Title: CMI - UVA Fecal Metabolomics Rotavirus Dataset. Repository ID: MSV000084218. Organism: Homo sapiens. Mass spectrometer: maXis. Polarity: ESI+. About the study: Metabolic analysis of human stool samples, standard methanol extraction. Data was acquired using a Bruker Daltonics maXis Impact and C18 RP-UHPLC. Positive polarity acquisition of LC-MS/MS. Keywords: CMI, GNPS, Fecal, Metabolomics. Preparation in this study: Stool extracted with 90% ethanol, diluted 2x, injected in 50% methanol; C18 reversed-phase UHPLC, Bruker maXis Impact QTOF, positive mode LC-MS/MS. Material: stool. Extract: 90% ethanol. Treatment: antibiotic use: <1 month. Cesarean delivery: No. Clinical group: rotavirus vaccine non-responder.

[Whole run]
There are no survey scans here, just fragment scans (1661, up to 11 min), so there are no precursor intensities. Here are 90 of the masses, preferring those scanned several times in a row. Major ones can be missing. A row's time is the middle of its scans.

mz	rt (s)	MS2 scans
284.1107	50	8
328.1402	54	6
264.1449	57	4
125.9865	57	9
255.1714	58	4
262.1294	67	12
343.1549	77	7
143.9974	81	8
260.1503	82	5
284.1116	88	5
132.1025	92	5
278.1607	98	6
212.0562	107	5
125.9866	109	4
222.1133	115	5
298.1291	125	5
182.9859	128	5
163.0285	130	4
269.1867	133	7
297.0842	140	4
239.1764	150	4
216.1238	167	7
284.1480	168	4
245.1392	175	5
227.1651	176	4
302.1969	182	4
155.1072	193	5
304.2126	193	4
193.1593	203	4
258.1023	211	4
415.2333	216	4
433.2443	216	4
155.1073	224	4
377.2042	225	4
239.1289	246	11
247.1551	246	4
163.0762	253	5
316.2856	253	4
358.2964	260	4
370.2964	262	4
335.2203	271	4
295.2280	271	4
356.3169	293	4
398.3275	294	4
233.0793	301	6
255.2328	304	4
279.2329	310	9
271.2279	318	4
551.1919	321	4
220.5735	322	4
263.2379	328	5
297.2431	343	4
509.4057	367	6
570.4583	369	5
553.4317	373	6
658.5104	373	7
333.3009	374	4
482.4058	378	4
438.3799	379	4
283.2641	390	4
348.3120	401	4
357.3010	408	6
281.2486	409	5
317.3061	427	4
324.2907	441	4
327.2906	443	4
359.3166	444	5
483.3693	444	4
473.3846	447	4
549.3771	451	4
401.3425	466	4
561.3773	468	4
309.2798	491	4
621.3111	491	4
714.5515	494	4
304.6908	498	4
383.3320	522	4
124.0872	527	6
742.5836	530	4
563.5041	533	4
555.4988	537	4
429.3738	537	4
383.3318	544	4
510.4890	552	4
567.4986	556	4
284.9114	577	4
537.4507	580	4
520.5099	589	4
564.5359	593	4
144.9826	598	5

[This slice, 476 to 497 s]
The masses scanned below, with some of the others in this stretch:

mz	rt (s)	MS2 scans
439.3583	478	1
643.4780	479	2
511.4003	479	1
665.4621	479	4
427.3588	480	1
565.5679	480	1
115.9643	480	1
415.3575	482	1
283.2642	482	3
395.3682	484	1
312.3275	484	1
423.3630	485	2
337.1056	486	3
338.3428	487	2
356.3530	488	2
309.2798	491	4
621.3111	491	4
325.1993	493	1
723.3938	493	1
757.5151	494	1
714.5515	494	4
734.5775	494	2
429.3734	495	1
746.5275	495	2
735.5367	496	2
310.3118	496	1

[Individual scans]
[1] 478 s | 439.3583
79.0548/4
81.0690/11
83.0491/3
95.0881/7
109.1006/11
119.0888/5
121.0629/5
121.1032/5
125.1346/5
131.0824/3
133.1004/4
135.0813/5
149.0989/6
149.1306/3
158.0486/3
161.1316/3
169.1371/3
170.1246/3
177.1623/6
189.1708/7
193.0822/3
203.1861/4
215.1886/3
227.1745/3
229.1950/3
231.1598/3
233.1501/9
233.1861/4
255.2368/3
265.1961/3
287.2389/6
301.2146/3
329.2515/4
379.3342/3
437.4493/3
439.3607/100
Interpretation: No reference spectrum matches. No formula scored well. Low-mass fragments fit 135.0813 C9H11O+, 109.1006 C8H13+, 83.0491 C5H7O+, 79.0548 C6H7+.

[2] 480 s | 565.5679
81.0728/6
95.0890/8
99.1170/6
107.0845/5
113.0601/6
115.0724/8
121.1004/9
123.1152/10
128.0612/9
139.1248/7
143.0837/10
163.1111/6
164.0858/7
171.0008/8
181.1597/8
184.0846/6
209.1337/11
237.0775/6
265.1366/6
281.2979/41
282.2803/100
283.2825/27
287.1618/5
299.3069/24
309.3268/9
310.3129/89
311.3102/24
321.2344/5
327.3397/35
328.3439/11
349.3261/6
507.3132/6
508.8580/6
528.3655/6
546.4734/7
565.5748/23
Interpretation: The ion is C36H73N2O2+. This scan alone may not settle the call.

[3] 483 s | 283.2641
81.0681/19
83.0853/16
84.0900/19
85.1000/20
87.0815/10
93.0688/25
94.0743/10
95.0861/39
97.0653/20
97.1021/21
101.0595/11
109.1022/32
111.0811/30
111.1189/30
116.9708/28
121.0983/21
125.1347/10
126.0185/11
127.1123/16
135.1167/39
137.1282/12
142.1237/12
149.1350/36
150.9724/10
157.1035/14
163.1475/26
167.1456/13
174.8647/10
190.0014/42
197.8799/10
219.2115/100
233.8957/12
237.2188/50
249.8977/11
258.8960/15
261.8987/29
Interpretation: The ion is C18H35O2+. Much of the strong signal is not assigned to this ion.

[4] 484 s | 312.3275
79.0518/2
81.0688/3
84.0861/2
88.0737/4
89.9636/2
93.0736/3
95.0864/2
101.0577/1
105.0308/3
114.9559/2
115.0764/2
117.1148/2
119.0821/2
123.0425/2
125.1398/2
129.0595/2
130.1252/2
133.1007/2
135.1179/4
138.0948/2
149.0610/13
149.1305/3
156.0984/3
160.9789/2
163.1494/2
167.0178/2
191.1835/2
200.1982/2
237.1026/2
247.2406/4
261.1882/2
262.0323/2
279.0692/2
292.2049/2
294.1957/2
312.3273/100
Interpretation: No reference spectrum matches. No formula scored well.

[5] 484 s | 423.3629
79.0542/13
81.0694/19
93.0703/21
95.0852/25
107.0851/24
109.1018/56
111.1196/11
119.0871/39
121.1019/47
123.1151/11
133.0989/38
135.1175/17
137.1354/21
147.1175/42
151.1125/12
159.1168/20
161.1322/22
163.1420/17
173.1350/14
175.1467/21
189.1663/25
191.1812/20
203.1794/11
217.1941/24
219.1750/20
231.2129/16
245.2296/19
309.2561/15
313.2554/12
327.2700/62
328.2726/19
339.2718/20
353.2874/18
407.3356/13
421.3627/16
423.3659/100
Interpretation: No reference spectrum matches. Tentative formulas, best first: C30H47O+, score 0.66. Under C30H47O+: assigned ions: 327.2700 C23H35O+, 219.1750 C15H23O+, 203.1794 C15H23+, 161.1322 C12H17+, 159.1168 C12H15+, 151.1125 C10H15O+, 147.1175 C11H15+, 135.1175 C10H15+, 121.1019 C9H13+, 109.1018 C8H13+, 107.0851 C8H11+, 95.0852 C7H11+, 93.0703 C7H9+, 81.0694 C6H9+, 79.0542 C6H7+.

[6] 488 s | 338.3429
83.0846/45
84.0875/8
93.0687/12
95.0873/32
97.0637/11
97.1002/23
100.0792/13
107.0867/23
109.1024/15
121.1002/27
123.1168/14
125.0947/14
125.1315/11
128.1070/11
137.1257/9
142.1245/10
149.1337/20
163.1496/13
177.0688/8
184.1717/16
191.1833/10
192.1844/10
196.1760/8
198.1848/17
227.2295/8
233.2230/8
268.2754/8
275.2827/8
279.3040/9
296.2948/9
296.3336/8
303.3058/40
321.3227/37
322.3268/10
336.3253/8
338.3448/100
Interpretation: The ion is C22H44NO+.

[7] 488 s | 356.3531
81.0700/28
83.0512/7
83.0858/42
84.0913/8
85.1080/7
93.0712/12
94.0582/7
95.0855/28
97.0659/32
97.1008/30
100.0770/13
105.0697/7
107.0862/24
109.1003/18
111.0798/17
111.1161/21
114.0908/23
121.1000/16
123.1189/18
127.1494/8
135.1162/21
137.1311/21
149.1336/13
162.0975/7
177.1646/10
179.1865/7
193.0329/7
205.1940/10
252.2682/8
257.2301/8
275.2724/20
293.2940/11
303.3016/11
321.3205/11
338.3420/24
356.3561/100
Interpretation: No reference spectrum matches. No formula scored well. Mass differences fit H2O to 338.3420. Low-mass fragments fit 107.0862 C8H11+, 105.0697 C8H9+, 97.1008 C7H13+, 95.0855 C7H11+, 83.0858 C6H11+, 81.0700 C6H9+.

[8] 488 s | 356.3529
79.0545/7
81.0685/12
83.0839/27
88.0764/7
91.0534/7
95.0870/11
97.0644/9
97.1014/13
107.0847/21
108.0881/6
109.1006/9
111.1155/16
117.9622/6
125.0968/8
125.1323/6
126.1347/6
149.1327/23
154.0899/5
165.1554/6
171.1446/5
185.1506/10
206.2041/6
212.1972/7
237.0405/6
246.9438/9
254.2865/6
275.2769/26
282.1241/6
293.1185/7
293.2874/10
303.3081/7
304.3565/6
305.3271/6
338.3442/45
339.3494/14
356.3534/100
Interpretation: Best ion formula, uncertain: C22H46NO2+.

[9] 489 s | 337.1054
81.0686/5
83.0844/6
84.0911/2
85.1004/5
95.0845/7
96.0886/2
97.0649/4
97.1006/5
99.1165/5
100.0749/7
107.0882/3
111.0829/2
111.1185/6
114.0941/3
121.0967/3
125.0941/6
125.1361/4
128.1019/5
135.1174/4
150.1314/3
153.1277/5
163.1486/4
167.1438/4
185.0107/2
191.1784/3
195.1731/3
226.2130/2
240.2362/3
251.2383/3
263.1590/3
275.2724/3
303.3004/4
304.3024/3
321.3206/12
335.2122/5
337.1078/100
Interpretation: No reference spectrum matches. No formula scored well. Low-mass fragments fit 167.1438 C11H19O+, 153.1277 C10H17O+, 135.1174 C10H15+, 121.0967 C4H13N2O2+, 99.1165 C7H15+, 97.1006 C7H13+, 97.0649 C6H9O+.

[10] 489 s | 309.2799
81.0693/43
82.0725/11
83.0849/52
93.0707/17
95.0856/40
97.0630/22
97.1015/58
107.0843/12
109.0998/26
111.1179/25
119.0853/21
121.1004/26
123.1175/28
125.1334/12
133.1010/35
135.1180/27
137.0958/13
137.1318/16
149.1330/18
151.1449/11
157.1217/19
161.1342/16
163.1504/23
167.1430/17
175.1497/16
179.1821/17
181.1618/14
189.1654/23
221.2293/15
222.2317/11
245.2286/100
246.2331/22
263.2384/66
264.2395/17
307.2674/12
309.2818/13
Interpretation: The ion is C20H37O2+. Class: Fatty Acyls.
Peak assignments: m/z 81.0693 C6H9+ | m/z 83.0849 C6H11+ | m/z 93.0707 C7H9+ | m/z 95.0856 C7H11+ | m/z 97.1015 C7H13+ | m/z 111.1179 C8H15+ | m/z 119.0853 C9H11+ | m/z 121.1004 C9H13+ | m/z 123.1175 C9H15+ | m/z 125.1334 C9H17+ | m/z 133.1010 C10H13+ | m/z 137.0958 C9H13O+ | m/z 137.1318 C10H17+ | m/z 149.1330 C11H17+ | m/z 157.1217 C9H17O2+ | m/z 167.1430 C11H19O+ | m/z 263.2384 C18H31O+ loss of C2H6O | m/z 309.2818 C20H37O2+ (precursor)

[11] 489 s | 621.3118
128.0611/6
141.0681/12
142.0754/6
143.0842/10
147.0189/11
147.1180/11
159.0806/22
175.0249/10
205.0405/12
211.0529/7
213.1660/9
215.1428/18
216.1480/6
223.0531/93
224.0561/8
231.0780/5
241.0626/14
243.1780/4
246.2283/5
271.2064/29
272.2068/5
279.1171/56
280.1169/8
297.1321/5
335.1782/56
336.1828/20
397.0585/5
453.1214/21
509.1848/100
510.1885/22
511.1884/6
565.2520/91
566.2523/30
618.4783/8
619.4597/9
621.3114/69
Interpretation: Ion C33H51O7P2+, likely [M+H]+ of C33H50O7P2; structure open. Class: Benzene and substituted derivatives.
Peak assignments: m/z 141.0681 C4H14O3P+ | m/z 159.0806 C11H11O+ | m/z 211.0529 C10H12O3P+ | m/z 215.1428 C15H19O+ | m/z 223.0531 C11H12O3P+ | m/z 231.0780 C10H16O4P+ | m/z 241.0626 C11H14O4P+ | m/z 271.2064 C19H27O+ | m/z 279.1171 C22H15+ | m/z 335.1782 C19H28O3P+ | m/z 453.1214 C21H27O7P2+ | m/z 509.1848 C25H35O7P2+ | m/z 621.3114 C33H51O7P2+ (precursor)

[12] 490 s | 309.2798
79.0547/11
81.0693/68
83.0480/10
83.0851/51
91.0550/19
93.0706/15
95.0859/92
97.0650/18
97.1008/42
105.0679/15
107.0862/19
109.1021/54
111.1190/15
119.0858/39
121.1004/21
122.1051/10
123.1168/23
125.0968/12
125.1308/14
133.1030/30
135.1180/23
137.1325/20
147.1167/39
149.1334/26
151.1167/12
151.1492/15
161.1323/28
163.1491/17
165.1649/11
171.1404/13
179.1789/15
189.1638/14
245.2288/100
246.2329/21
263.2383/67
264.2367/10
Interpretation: The ion is C20H37O2+. Class: Fatty Acyls.
Peak assignments: m/z 79.0547 C6H7+ | m/z 81.0693 C6H9+ | m/z 83.0851 C6H11+ | m/z 91.0550 C7H7+ | m/z 93.0706 C7H9+ | m/z 95.0859 C7H11+ | m/z 97.0650 C6H9O+ | m/z 97.1008 C7H13+ | m/z 107.0862 C8H11+ | m/z 109.1021 C8H13+ | m/z 119.0858 C9H11+ | m/z 121.1004 C9H13+ | m/z 123.1168 C9H15+ | m/z 125.0968 C8H13O+ | m/z 135.1180 C10H15+ | m/z 137.1325 C10H17+ | m/z 147.1167 C11H15+ | m/z 149.1334 C11H17+ | m/z 151.1492 C11H19+ | m/z 161.1323 C12H17+ | m/z 163.1491 C12H19+ | m/z 165.1649 C12H21+ | m/z 179.1789 C13H23+ | m/z 263.2383 C18H31O+ loss of C2H6O

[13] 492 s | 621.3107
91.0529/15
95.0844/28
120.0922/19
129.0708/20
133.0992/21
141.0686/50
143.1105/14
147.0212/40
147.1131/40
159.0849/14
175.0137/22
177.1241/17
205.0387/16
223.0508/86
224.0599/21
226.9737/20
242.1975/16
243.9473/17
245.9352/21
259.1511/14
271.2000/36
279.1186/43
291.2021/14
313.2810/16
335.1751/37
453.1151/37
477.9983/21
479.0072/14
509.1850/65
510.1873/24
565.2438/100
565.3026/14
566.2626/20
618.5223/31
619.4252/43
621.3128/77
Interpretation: The ion is C33H51O7P2+. This scan alone may not settle the call.

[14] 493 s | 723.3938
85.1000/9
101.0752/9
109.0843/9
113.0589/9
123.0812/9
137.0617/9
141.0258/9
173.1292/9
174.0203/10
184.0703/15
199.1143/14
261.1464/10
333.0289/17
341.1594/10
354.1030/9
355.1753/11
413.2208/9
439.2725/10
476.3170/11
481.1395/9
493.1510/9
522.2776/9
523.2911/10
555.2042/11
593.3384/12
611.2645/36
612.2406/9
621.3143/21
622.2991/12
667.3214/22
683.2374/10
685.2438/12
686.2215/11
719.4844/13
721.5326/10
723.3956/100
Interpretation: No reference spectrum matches. No formula scored well. Low-mass fragments fit 123.0812 C8H11O+.

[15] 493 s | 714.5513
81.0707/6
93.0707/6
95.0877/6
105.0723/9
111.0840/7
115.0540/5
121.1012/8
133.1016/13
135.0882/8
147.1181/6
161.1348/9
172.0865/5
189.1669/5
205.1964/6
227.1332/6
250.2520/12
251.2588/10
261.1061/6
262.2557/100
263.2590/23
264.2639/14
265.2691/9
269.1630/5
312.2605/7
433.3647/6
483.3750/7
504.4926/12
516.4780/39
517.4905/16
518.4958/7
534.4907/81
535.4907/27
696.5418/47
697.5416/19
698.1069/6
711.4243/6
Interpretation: The ion is C40H76NO9+. This scan alone may not settle the call.

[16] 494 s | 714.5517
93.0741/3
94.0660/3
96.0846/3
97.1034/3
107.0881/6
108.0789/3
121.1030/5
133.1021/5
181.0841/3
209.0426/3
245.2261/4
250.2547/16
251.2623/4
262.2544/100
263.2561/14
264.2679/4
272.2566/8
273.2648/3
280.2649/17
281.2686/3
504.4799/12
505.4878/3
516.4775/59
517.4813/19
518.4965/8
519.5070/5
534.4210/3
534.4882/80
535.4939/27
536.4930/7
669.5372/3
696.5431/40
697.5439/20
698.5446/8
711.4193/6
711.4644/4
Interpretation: A weak lead: HexCer 34:2;O3, C40H75NO9, [M+H]+.
Peak assignments: m/z 133.1021 C10H13+ | m/z 245.2261 C18H29+ | m/z 262.2544 C18H32N+ | m/z 264.2679 C18H34N+ | m/z 280.2649 C18H34NO+ | m/z 504.4799 C33H62NO2+ | m/z 516.4775 C34H62NO2+ | m/z 534.4882 C34H64NO3+ | m/z 696.5431 C40H74NO8+ loss of H2O

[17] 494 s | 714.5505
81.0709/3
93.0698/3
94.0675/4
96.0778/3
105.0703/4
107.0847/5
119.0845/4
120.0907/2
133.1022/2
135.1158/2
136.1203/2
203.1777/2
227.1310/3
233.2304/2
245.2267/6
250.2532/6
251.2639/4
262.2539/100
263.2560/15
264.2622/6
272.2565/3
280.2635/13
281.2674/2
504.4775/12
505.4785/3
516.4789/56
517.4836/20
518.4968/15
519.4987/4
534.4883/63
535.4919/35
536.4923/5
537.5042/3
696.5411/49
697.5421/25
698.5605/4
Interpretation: A weak lead: HexCer 34:2;O3, C40H75NO9, [M+H]+.
Peak assignments: m/z 105.0703 C8H9+ | m/z 107.0847 C8H11+ | m/z 245.2267 C18H29+ | m/z 250.2532 C17H32N+ | m/z 262.2539 C18H32N+ | m/z 280.2635 C18H34NO+ | m/z 504.4775 C33H62NO2+ | m/z 516.4789 C34H62NO2+ | m/z 534.4883 C34H64NO3+ | m/z 696.5411 C40H74NO8+ loss of H2O

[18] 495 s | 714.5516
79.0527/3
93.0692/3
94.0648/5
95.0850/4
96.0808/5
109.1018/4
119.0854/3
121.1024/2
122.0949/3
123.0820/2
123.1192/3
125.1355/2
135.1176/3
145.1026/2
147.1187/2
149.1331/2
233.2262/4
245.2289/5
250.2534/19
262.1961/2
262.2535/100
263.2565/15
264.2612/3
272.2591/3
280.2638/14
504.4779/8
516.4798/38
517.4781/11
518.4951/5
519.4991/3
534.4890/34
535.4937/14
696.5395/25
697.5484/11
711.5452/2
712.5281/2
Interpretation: A weak lead: HexCer 34:2;O3, C40H75NO9, [M+H]+.
Peak assignments: m/z 94.0648 C6H8N+ | m/z 95.0850 C7H11+ | m/z 96.0808 C6H10N+ | m/z 109.1018 C8H13+ | m/z 233.2262 C17H29+ | m/z 250.2534 C17H32N+ | m/z 262.2535 C18H32N+ | m/z 280.2638 C18H34NO+ | m/z 504.4779 C33H62NO2+ | m/z 516.4798 C34H62NO2+ | m/z 517.4781 C38H61+ | m/z 518.4951 C34H64NO2+ | m/z 534.4890 C34H64NO3+ | m/z 696.5395 C40H74NO8+ loss of H2O | m/z 697.5484 C40H75NO8+•

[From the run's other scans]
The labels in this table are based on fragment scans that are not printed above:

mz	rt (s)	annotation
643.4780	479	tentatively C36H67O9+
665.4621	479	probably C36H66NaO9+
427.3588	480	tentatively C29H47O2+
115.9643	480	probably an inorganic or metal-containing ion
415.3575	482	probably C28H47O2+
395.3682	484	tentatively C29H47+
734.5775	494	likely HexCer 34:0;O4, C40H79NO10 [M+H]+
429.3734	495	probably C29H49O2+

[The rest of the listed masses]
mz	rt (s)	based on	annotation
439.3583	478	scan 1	unlabelled
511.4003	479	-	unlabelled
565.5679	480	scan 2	probably C36H73N2O2+
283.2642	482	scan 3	probably C18H35O2+ (the spectrum may be mixed)
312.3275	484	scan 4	unlabelled
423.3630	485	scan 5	unlabelled
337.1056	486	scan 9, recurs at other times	unlabelled (perhaps background, or a peak's tail)
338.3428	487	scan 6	probably C22H44NO+
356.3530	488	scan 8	tentatively C22H46NO2+
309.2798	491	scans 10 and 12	C20H37O2+
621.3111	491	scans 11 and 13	probably C33H50O7P2 [M+H]+
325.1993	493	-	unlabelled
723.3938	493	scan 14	unlabelled
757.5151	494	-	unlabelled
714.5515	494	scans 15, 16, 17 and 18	tentatively HexCer 34:2;O3, C40H75NO9 [M+H]+
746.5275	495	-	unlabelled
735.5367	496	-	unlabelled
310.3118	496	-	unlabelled